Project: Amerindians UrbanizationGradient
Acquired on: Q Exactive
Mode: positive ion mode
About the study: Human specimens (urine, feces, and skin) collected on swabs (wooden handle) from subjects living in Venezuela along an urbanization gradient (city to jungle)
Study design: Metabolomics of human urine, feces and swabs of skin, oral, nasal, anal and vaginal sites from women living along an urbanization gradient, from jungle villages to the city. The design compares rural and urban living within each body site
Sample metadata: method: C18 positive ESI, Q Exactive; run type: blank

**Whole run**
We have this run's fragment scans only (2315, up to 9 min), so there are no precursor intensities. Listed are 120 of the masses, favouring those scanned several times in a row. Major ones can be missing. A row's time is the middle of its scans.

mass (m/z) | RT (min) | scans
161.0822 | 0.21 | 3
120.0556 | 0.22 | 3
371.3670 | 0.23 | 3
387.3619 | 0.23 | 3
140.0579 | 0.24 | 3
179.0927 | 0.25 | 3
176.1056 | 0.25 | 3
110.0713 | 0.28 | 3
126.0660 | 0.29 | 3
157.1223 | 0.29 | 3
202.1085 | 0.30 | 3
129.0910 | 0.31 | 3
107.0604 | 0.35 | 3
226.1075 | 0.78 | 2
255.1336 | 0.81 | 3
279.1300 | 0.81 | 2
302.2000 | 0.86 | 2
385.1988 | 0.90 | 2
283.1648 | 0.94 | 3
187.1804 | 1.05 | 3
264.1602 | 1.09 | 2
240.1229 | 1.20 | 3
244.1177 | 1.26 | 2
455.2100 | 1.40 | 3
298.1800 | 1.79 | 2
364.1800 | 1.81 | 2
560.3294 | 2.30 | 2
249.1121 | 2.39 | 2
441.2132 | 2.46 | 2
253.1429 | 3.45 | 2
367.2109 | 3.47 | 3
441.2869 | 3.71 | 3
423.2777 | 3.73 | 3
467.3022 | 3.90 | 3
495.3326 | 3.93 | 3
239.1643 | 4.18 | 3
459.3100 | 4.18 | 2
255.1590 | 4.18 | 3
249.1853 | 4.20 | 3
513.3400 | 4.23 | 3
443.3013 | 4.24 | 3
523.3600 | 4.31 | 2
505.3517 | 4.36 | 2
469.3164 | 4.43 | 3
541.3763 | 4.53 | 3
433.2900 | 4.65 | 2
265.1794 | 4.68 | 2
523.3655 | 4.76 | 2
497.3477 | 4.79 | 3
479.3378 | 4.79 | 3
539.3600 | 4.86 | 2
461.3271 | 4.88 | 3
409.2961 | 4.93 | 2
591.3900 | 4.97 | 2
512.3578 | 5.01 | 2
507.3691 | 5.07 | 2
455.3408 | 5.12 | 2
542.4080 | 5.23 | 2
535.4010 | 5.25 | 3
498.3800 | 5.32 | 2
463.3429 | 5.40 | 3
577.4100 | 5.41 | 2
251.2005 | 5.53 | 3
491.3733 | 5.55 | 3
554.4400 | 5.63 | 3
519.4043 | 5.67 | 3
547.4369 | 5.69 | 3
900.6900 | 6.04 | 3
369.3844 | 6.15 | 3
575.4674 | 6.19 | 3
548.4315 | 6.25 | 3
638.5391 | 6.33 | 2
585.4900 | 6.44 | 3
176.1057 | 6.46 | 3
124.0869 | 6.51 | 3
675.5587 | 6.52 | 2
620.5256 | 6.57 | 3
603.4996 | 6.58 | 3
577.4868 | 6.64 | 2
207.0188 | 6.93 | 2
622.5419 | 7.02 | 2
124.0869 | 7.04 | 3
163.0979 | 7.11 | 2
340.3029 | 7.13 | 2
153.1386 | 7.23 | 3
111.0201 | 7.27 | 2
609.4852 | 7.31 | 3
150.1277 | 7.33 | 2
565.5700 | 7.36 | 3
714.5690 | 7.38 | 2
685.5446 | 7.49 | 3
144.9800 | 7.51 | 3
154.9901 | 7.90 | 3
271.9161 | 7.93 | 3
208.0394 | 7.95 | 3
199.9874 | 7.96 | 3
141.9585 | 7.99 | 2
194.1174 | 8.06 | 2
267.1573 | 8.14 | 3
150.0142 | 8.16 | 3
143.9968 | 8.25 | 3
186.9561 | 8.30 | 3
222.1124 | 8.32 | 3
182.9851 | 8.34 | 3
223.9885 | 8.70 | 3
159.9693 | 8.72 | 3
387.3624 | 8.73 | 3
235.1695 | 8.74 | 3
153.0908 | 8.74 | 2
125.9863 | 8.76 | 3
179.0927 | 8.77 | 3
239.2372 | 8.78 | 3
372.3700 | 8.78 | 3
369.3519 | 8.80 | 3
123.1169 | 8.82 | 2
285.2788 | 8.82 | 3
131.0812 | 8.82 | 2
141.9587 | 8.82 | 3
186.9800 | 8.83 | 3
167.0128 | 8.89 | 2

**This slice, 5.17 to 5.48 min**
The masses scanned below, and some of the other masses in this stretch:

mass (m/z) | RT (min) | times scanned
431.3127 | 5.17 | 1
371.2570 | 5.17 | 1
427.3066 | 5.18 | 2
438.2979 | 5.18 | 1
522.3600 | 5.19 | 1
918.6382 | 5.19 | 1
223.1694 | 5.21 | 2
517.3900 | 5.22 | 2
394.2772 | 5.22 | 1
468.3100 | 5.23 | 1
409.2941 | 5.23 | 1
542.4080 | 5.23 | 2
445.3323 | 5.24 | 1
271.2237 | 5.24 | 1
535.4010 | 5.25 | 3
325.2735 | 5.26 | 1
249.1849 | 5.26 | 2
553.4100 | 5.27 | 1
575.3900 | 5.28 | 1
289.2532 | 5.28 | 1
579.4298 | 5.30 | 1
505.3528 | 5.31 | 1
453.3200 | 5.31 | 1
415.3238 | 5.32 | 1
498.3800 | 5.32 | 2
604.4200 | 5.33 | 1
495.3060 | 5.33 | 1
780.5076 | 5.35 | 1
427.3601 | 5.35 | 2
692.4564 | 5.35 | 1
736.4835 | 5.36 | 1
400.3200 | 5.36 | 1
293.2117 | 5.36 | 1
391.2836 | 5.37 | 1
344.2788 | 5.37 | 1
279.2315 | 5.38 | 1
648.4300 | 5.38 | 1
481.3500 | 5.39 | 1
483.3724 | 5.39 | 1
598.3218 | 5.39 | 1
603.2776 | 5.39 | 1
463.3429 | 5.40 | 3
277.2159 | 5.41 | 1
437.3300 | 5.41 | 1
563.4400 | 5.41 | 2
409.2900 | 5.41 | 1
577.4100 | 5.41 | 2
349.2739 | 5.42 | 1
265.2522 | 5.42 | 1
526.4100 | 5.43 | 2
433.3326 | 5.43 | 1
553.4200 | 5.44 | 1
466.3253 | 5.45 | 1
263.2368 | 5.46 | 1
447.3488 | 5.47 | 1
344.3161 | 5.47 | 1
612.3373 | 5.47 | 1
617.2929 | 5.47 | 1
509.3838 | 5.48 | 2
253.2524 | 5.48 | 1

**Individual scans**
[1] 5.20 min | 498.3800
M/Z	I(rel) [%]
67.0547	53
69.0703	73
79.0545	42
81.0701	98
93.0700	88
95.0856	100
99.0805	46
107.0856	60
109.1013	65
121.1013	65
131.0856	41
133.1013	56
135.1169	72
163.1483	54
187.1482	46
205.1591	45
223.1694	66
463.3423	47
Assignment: Mass differences fit H2O + NH3 to 463.3423. Candidate ion formulas, none certain: C28H52NO6+ 0.61. If C28H52NO6+: fragments: 463.3423 C28H47O5+, 223.1694 C14H23O2+, 205.1591 C14H21O+, 187.1482 C14H19+, 163.1483 C12H19+, 135.1169 C10H15+, 131.0856 C10H11+, 109.1013 C8H13+, 107.0856 C8H11+, 99.0805 C6H11O+, 95.0856 C7H11+, 93.0700 C7H9+, 81.0701 C6H9+, 79.0545 C6H7+, 69.0703 C5H9+, 67.0547 C5H7+. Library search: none.

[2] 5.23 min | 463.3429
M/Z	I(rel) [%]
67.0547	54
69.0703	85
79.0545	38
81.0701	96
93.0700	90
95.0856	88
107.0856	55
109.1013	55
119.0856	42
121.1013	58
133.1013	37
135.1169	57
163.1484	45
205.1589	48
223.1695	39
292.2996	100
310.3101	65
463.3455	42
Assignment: Ion formula C28H47O5+; adduct and structure open. Confidence 0.95.
Annotated peaks:
67.0547 C5H7+
69.0703 C5H9+
79.0545 C6H7+
81.0701 C6H9+
93.0700 C7H9+
95.0856 C7H11+
107.0856 C8H11+
109.1013 C8H13+
119.0856 C9H11+
135.1169 C10H15+
163.1484 C12H19+
205.1589 C14H21O+
223.1695 C14H23O2+
463.3455 C28H47O5+ precursor

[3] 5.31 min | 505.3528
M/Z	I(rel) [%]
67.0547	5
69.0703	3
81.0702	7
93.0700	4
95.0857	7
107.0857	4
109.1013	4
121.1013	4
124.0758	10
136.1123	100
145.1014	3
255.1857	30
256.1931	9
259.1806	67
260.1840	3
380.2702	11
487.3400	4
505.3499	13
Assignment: Fragments with one fitting formula: 136.1123 C9H14N+, 95.0857 C7H11+, 81.0702 C6H9+. Candidate ion formulas, none certain: C31H45N4O2+ 0.09. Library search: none.

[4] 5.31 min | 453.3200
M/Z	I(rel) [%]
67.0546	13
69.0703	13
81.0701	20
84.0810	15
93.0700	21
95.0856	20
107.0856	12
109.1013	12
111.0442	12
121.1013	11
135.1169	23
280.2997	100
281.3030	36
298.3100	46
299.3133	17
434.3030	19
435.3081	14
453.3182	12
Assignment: Mass differences fit H2O to 435.3081. Fragments with one fitting formula: 135.1169 C10H15+, 109.1013 C8H13+, 107.0856 C8H11+, 95.0856 C7H11+, 93.0700 C7H9+, 84.0810 C5H10N+, 81.0701 C6H9+, 69.0703 C5H9+, 67.0546 C5H7+. No confident formula. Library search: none.

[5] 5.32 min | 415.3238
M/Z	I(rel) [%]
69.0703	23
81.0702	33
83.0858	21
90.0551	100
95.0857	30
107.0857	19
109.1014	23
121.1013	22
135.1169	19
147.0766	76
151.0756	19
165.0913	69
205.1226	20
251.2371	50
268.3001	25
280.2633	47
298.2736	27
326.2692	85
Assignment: Ion formula probably C27H43O3+. A better scan would help confirm this. Confidence 0.66.
Annotated peaks:
69.0703 C5H9+
81.0702 C6H9+
83.0858 C6H11+
95.0857 C7H11+
107.0857 C8H11+
109.1014 C8H13+
135.1169 C10H15+
151.0756 C9H11O2+
165.0913 C10H13O2+
205.1226 C13H17O2+
251.2371 C17H31O+

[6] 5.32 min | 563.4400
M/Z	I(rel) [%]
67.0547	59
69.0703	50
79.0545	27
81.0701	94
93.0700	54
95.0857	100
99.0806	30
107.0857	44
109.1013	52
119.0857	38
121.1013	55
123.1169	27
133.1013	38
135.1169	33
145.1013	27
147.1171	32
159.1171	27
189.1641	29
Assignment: Fragments with one fitting formula: 159.1171 C12H15+, 147.1171 C11H15+, 145.1013 C11H13+, 135.1169 C10H15+, 123.1169 C9H15+, 119.0857 C9H11+, 109.1013 C8H13+, 107.0857 C8H11+, 95.0857 C7H11+, 93.0700 C7H9+, 81.0701 C6H9+, 79.0545 C6H7+, 69.0703 C5H9+, 67.0547 C5H7+. Candidate ion formulas, none certain: C33H59N2O5+ 0.14. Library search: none.

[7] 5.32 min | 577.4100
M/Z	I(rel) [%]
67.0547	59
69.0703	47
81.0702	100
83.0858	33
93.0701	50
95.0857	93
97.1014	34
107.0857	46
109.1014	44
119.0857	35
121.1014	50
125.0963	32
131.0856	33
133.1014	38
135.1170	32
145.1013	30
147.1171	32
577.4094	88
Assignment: Ion formula probably C34H57O7+. Confidence 0.70.
Annotated peaks:
67.0547 C5H7+
69.0703 C5H9+
81.0702 C6H9+
83.0858 C6H11+
93.0701 C7H9+
95.0857 C7H11+
97.1014 C7H13+
107.0857 C8H11+
109.1014 C8H13+
119.0857 C9H11+
125.0963 C8H13O+
131.0856 C10H11+
135.1170 C10H15+
145.1013 C11H13+
147.1171 C11H15+
577.4094 C34H57O7+ precursor

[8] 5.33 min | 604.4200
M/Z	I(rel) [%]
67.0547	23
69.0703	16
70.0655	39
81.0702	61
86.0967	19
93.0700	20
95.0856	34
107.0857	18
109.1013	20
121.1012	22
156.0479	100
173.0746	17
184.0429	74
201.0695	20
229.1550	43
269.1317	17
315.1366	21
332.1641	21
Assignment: Fragments with one fitting formula: 109.1013 C8H13+, 107.0857 C8H11+, 95.0856 C7H11+, 93.0700 C7H9+, 86.0967 C5H12N+, 81.0702 C6H9+, 70.0655 C4H8N+, 69.0703 C5H9+, 67.0547 C5H7+. No confident formula. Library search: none.

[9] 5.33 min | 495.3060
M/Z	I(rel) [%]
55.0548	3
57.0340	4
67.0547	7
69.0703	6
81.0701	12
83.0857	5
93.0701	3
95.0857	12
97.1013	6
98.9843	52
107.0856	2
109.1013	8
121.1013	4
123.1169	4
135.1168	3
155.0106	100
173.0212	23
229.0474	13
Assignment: C24H48O8P+; most likely C24H47O8P as [M+H]+. No structure assigned. Confidence 0.99. Class: Glycerophospholipids.
Annotated peaks:
67.0547 C5H7+
69.0703 C5H9+
81.0701 C6H9+
83.0857 C6H11+
95.0857 C7H11+
97.1013 C7H13+
98.9843 H4O4P+
109.1013 C8H13+
123.1169 C9H15+
155.0106 C3H8O5P+
173.0212 C3H10O6P+
229.0474 C6H14O7P+

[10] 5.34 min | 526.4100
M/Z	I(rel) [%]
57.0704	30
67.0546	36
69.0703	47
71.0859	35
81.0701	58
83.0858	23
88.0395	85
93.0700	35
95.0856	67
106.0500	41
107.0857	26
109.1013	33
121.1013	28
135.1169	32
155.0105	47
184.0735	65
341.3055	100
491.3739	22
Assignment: Mass differences fit H2O + NH3 to 491.3739. Candidate ion formulas, none certain: C30H56NO6+ 0.73. If C30H56NO6+: assigned product ions: 491.3739 C30H51O5+, 341.3055 C21H41O3+, 135.1169 C10H15+, 109.1013 C8H13+, 107.0857 C8H11+, 95.0856 C7H11+, 93.0700 C7H9+, 83.0858 C6H11+, 81.0701 C6H9+, 71.0859 C5H11+, 69.0703 C5H9+, 67.0546 C5H7+, 57.0704 C4H9+. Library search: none. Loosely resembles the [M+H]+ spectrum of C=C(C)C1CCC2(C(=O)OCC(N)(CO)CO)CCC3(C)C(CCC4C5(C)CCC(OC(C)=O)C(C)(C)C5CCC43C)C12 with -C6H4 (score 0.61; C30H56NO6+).

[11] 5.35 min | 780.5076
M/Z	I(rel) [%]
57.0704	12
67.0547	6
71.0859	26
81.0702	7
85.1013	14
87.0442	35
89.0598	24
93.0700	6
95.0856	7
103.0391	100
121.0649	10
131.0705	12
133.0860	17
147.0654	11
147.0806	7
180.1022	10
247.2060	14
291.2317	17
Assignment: [M+NH4]+ of C39H70O14; a weak lead is CCCCCCCCCc1ccc(OCCOCCOCCOCCOCCOCCOCCOCCOCCOCCOCCOCC(=O)O)cc1 or something close to it. Confidence 0.53. Class: Phenol ethers.
Annotated peaks:
57.0704 C4H9+
67.0547 C5H7+
71.0859 C5H11+
81.0702 C6H9+
85.1013 C6H13+
87.0442 C4H7O2+
89.0598 C4H9O2+
93.0700 C7H9+
95.0856 C7H11+
103.0391 C4H7O3+
121.0649 C8H9O+
131.0705 C6H11O3+
147.0654 C6H11O4+
147.0806 C10H11O+
180.1022 C10H14NO2+
247.2060 C17H27O+
291.2317 C19H31O2+
Ranked candidates for C39H70O14 [M+NH4]+:
CCCCCCCCCc1ccc(OCCOCCOCCOCCOCCOCCOCCOCCOCCOCCOCCOCC(=O)O)cc1: 43%
CCC(C)CCC(CC)c1ccc(OCCOCCOCCOCCOCCOCCOCCOCCOCCOCCOCCOCC(=O)O)cc1: 6%
something else: 51%

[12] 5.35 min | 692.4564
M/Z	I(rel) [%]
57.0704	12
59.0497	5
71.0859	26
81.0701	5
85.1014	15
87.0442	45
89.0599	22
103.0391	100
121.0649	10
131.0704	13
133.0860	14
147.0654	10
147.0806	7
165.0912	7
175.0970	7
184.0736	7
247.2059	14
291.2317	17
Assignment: [M+NH4]+ of C35H62O12; a weak lead is CCCCCCCCCc1ccc(OCCOCCOCCOCCOCCOCCOCCOCCOCCOCC(=O)O)cc1 or something close to it. Confidence 0.53.
Annotated peaks:
57.0704 C4H9+
59.0497 C3H7O+
71.0859 C5H11+
81.0701 C6H9+
85.1014 C6H13+
87.0442 C4H7O2+
89.0599 C4H9O2+
103.0391 C4H7O3+
121.0649 C8H9O+
131.0704 C6H11O3+
147.0654 C6H11O4+
147.0806 C10H11O+
165.0912 C10H13O2+
175.0970 C8H15O4+
247.2059 C17H27O+
291.2317 C19H31O2+
Ranked candidates for C35H62O12 [M+NH4]+:
CCCCCCCCCc1ccc(OCCOCCOCCOCCOCCOCCOCCOCCOCCOCC(=O)O)cc1: 42%
CCC(C)CCC(CC)c1ccc(OCCOCCOCCOCCOCCOCCOCCOCCOCCOCC(=O)O)cc1: 6%
something else: 52%

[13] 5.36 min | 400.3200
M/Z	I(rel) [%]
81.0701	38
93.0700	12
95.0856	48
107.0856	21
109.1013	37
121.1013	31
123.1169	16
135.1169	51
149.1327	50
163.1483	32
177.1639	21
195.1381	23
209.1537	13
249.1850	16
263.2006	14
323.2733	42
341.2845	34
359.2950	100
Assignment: Ion formula C26H42NO2+; adduct and structure open. Confidence 0.97. Class: Steroids and steroid derivatives.
Annotated peaks:
81.0701 C6H9+
93.0700 C7H9+
95.0856 C7H11+
107.0856 C8H11+
109.1013 C8H13+
123.1169 C9H15+
135.1169 C10H15+
149.1327 C11H17+
163.1483 C12H19+
177.1639 C13H21+
195.1381 C12H19O2+
209.1537 C13H21O2+
249.1850 C16H25O2+
263.2006 C17H27O2+
323.2733 C24H35+ loss of C2H7NO2
341.2845 C24H37O+ loss of C2H5NO
359.2950 C24H39O2+ loss of C2H3N

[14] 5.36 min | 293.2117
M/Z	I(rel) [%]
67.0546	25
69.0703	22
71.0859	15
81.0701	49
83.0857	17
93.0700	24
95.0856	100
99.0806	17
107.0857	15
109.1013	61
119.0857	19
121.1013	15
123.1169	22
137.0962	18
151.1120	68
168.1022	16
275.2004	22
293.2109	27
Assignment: Ion formula C18H29O3+; adduct and structure open. Confidence 1.00. Class: Fatty Acyls.
Annotated peaks:
67.0546 C5H7+
69.0703 C5H9+
71.0859 C5H11+
81.0701 C6H9+
83.0857 C6H11+
93.0700 C7H9+
95.0856 C7H11+
99.0806 C6H11O+
107.0857 C8H11+
109.1013 C8H13+
119.0857 C9H11+
123.1169 C9H15+
137.0962 C9H13O+
151.1120 C10H15O+
275.2004 C18H27O2+ loss of H2O
293.2109 C18H29O3+ precursor

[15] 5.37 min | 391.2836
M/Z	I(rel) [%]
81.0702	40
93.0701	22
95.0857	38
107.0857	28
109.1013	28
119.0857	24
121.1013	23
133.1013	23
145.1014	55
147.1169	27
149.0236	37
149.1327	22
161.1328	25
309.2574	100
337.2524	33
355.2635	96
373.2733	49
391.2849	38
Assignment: Ion formula C24H39O4+; adduct and structure open. Confidence 1.00. Class: Steroids and steroid derivatives.
Annotated peaks:
81.0702 C6H9+
93.0701 C7H9+
95.0857 C7H11+
107.0857 C8H11+
109.1013 C8H13+
119.0857 C9H11+
145.1014 C11H13+
147.1169 C11H15+
149.0236 C8H5O3+
149.1327 C11H17+
161.1328 C12H17+
309.2574 C23H33+
337.2524 C24H33O+ loss of 3 H2O
355.2635 C24H35O2+ loss of 2 H2O
373.2733 C24H37O3+ loss of H2O
391.2849 C24H39O4+ precursor

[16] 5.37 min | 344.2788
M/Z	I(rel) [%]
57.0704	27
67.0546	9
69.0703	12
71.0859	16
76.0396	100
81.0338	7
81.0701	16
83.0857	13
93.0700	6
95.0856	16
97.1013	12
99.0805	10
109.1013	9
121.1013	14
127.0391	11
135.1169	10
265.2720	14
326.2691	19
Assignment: Ion formula C19H38NO4+; adduct and structure open. Confidence 1.00. Class: Carboxylic acids and derivatives.
Annotated peaks:
57.0704 C4H9+
67.0546 C5H7+
69.0703 C5H9+
71.0859 C5H11+
76.0396 C2H6NO2+
81.0338 C5H5O+
81.0701 C6H9+
83.0857 C6H11+
93.0700 C7H9+
95.0856 C7H11+
97.1013 C7H13+
99.0805 C6H11O+
109.1013 C8H13+
127.0391 C6H7O3+
135.1169 C10H15+
326.2691 C19H36NO3+ loss of H2O

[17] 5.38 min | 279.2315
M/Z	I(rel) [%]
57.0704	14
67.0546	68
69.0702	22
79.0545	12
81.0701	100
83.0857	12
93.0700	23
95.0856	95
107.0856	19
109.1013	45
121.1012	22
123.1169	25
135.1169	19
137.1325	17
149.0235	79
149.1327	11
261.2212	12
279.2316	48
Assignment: Ion formula C18H31O2+; adduct and structure open. Confidence 1.00. Class: Fatty Acyls. May be an in-source fragment.
Annotated peaks:
57.0704 C4H9+
67.0546 C5H7+
69.0702 C5H9+
79.0545 C6H7+
81.0701 C6H9+
83.0857 C6H11+
93.0700 C7H9+
95.0856 C7H11+
107.0856 C8H11+
109.1013 C8H13+
123.1169 C9H15+
135.1169 C10H15+
137.1325 C10H17+
149.1327 C11H17+
261.2212 C18H29O+ loss of H2O
279.2316 C18H31O2+ precursor

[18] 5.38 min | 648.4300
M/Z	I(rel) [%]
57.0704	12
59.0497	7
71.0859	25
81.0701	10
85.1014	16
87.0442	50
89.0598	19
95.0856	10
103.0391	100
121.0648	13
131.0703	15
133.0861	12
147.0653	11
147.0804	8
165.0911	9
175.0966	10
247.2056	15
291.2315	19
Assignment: C33H62NO11+; most likely C33H58O11 as [M+NH4]+. No structure assigned. Confidence 0.97. Class: Phenol ethers.
Annotated peaks:
57.0704 C4H9+
59.0497 C3H7O+
71.0859 C5H11+
81.0701 C6H9+
85.1014 C6H13+
87.0442 C4H7O2+
89.0598 C4H9O2+
95.0856 C7H11+
103.0391 C4H7O3+
121.0648 C8H9O+
131.0703 C6H11O3+
147.0653 C6H11O4+
147.0804 C10H11O+
165.0911 C10H13O2+
175.0966 C8H15O4+
247.2056 C17H27O+
291.2315 C19H31O2+
Ranked candidates for C33H58O11 [M+NH4]+:
CCCCCCCCCc1ccc(OCCOCCOCCOCCOCCOCCOCCOCCOCC(=O)O)cc1 (in silico): 11%
CCC(C)CCC(CC)c1ccc(OCCOCCOCCOCCOCCOCCOCCOCCOCC(=O)O)cc1: 5%
something else: 84%

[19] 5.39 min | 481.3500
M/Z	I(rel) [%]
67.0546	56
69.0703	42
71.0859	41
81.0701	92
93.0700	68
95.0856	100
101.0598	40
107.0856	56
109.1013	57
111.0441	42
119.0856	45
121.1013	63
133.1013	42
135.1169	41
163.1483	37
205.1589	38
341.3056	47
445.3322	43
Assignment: Ion formula probably C28H49O6+. Confidence 0.89.
Annotated peaks:
67.0546 C5H7+
69.0703 C5H9+
71.0859 C5H11+
81.0701 C6H9+
93.0700 C7H9+
95.0856 C7H11+
101.0598 C5H9O2+
107.0856 C8H11+
109.1013 C8H13+
111.0441 C6H7O2+
119.0856 C9H11+
135.1169 C10H15+
163.1483 C12H19+
205.1589 C14H21O+
341.3056 C21H41O3+
445.3322 C28H45O4+ loss of 2 H2O

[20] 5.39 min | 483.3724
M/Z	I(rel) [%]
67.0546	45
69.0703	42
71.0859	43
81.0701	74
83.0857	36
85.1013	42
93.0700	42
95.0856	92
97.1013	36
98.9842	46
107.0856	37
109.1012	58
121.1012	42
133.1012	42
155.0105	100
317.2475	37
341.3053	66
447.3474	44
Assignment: Fragments with one fitting formula: 109.1012 C8H13+, 107.0856 C8H11+, 97.1013 C7H13+, 95.0856 C7H11+, 93.0700 C7H9+, 85.1013 C6H13+, 83.0857 C6H11+, 81.0701 C6H9+, 71.0859 C5H11+, 69.0703 C5H9+, 67.0546 C5H7+. No confident formula. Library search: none.

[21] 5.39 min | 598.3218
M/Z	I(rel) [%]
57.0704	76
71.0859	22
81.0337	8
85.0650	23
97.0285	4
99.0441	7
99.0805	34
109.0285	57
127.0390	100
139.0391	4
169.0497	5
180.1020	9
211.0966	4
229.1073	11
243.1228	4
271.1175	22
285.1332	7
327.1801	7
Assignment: Ion formula probably C30H48NO11+. Confidence 0.57.
Annotated peaks:
57.0704 C4H9+
71.0859 C5H11+
81.0337 C5H5O+
85.0650 C5H9O+
97.0285 C5H5O2+
99.0441 C5H7O2+
99.0805 C6H11O+
109.0285 C6H5O2+
127.0390 C6H7O3+
169.0497 C8H9O4+
180.1020 C10H14NO2+
211.0966 C11H15O4+
229.1073 C11H17O5+
271.1175 C13H19O6+
285.1332 C14H21O6+
327.1801 C17H27O6+

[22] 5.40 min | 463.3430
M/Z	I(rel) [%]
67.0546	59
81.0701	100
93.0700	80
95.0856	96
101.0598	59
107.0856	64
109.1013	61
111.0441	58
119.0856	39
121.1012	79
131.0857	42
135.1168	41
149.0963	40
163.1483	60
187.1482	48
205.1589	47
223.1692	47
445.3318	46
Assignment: Ion formula C28H47O5+; adduct and structure open. Confidence 0.95.
Annotated peaks:
67.0546 C5H7+
81.0701 C6H9+
93.0700 C7H9+
95.0856 C7H11+
101.0598 C5H9O2+
107.0856 C8H11+
109.1013 C8H13+
111.0441 C6H7O2+
119.0856 C9H11+
131.0857 C10H11+
135.1168 C10H15+
149.0963 C10H13O+
163.1483 C12H19+
187.1482 C14H19+
205.1589 C14H21O+
223.1692 C14H23O2+
445.3318 C28H45O4+ loss of H2O

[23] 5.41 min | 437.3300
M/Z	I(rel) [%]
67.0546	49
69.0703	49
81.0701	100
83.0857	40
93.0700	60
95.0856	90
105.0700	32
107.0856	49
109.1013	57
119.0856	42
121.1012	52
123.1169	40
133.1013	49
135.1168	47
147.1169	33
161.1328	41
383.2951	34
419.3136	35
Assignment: Fragments with one fitting formula: 161.1328 C12H17+, 147.1169 C11H15+, 135.1168 C10H15+, 123.1169 C9H15+, 119.0856 C9H11+, 109.1013 C8H13+, 107.0856 C8H11+, 105.0700 C8H9+, 95.0856 C7H11+, 93.0700 C7H9+, 83.0857 C6H11+, 81.0701 C6H9+, 69.0703 C5H9+, 67.0546 C5H7+. No confident formula. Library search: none.

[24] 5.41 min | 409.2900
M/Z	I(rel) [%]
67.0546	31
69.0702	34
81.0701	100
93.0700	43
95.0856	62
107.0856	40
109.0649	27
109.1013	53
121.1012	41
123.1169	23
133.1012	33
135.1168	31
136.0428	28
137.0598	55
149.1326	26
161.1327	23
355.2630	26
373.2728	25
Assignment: Fragments with one fitting formula: 161.1327 C12H17+, 149.1326 C11H17+, 135.1168 C10H15+, 123.1169 C9H15+, 109.1013 C8H13+, 107.0856 C8H11+, 95.0856 C7H11+, 93.0700 C7H9+, 81.0701 C6H9+, 69.0702 C5H9+, 67.0546 C5H7+. Candidate ion formulas, none certain: C22H42NaO5+ 0.10. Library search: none.

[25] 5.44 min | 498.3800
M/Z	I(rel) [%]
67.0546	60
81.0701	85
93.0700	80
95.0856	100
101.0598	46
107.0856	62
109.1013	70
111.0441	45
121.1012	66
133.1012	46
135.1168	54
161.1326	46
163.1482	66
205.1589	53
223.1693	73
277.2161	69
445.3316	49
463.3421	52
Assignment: Ion formula C28H52NO6+; adduct and structure open. Confidence 0.92.
Annotated peaks:
67.0546 C5H7+
81.0701 C6H9+
93.0700 C7H9+
95.0856 C7H11+
101.0598 C5H9O2+
107.0856 C8H11+
109.1013 C8H13+
111.0441 C6H7O2+
135.1168 C10H15+
161.1326 C12H17+
163.1482 C12H19+
205.1589 C14H21O+
223.1693 C14H23O2+
277.2161 C18H29O2+
445.3316 C28H45O4+ loss of 2 H2O + NH3
463.3421 C28H47O5+ loss of H2O + NH3

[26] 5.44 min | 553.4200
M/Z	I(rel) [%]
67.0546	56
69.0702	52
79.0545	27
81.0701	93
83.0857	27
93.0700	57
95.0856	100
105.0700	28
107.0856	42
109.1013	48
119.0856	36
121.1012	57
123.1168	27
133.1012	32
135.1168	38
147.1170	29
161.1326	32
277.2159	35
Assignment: Fragments with one fitting formula: 161.1326 C12H17+, 147.1170 C11H15+, 135.1168 C10H15+, 123.1168 C9H15+, 119.0856 C9H11+, 109.1013 C8H13+, 107.0856 C8H11+, 105.0700 C8H9+, 95.0856 C7H11+, 93.0700 C7H9+, 83.0857 C6H11+, 81.0701 C6H9+, 79.0545 C6H7+, 69.0702 C5H9+, 67.0546 C5H7+. Candidate ion formulas, none certain: C31H57N2O6+ 0.25. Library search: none.

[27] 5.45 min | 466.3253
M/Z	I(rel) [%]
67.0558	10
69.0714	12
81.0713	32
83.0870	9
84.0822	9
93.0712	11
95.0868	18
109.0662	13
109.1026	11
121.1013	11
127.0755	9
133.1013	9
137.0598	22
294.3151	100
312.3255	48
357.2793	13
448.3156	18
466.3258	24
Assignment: Mass differences fit H2O to 448.3156. No confident formula. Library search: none.

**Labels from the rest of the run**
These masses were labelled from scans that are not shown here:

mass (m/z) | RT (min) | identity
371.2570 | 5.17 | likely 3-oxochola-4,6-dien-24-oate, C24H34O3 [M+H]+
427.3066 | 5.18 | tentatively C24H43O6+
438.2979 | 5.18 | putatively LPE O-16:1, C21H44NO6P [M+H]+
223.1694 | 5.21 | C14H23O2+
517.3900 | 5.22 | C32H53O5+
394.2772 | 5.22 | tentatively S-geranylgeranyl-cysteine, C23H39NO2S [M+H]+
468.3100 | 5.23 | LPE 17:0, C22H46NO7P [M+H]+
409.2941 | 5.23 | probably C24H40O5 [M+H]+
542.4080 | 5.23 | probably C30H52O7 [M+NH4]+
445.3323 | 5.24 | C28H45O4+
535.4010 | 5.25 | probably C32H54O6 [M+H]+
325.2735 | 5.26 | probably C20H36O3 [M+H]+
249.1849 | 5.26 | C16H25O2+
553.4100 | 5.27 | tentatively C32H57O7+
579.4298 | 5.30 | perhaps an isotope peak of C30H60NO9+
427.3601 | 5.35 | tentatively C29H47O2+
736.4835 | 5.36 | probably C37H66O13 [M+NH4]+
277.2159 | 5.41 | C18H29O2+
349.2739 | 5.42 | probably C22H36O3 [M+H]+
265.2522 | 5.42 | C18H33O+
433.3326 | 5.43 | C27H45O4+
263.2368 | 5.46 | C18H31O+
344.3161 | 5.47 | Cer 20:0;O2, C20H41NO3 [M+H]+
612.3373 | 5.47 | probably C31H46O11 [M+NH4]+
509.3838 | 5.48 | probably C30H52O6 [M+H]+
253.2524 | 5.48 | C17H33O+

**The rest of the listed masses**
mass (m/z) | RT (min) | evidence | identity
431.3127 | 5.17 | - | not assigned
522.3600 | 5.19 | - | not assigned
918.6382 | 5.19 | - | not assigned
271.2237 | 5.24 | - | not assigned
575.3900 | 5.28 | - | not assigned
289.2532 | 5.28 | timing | probably [M+H-2H2O]+ of the molecule that gives 325.2735 (C20H36O3)
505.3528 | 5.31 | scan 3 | not assigned
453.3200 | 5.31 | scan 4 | not assigned
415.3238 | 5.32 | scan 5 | tentatively C27H43O3+
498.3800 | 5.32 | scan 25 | C28H52NO6+
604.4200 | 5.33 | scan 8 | not assigned
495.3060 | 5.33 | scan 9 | probably C24H47O8P [M+H]+
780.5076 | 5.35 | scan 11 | tentatively CCCCCCCCCc1ccc(OCCOCCOCCOCCOCCOCCOCCOCCOCCOCCOCCOCC(=O)O)cc1 or an isomer, C39H70O14 [M+NH4]+, usually a lab contaminant
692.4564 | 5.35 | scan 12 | tentatively CCCCCCCCCc1ccc(OCCOCCOCCOCCOCCOCCOCCOCCOCCOCC(=O)O)cc1 or an isomer, C35H62O12 [M+NH4]+, usually a lab contaminant
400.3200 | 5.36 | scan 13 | C26H42NO2+
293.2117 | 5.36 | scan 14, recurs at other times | C18H29O3+ (perhaps background, or a peak's tail)
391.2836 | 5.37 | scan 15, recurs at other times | C24H39O4+ (perhaps background, or a peak's tail)
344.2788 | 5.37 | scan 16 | C19H38NO4+
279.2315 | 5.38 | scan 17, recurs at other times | C18H31O2+ (perhaps background, or a peak's tail)
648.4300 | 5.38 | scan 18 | probably C33H58O11 [M+NH4]+
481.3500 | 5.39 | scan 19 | tentatively C28H49O6+
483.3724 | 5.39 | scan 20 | not assigned
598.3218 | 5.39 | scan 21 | tentatively C30H48NO11+
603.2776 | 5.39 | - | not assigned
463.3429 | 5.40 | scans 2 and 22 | C28H47O5+
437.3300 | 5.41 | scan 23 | not assigned
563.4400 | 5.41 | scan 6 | not assigned
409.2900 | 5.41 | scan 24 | not assigned
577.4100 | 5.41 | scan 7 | tentatively C34H57O7+
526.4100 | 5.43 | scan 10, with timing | probably [M+NH4]+ of the molecule that gives 509.3838 (C30H52O6)
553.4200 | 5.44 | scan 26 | not assigned
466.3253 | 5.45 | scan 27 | not assigned
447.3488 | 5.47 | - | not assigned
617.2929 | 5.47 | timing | probably [M+Na]+ of the molecule that gives 612.3373 (C31H46O11)

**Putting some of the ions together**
- At 5.26 min, 2 masses probably come from one molecule, C20H36O3: 325.2735 [M+H]+ and 289.2532 [M+H-2H2O]+.
- At 5.47 min, 2 masses probably come from one molecule, C31H46O11: 612.3373 [M+NH4]+ and 617.2929 [M+Na]+.
- At 5.48 min, 2 masses probably come from one molecule, C30H52O6: 509.3838 [M+H]+ and 526.4100 [M+NH4]+.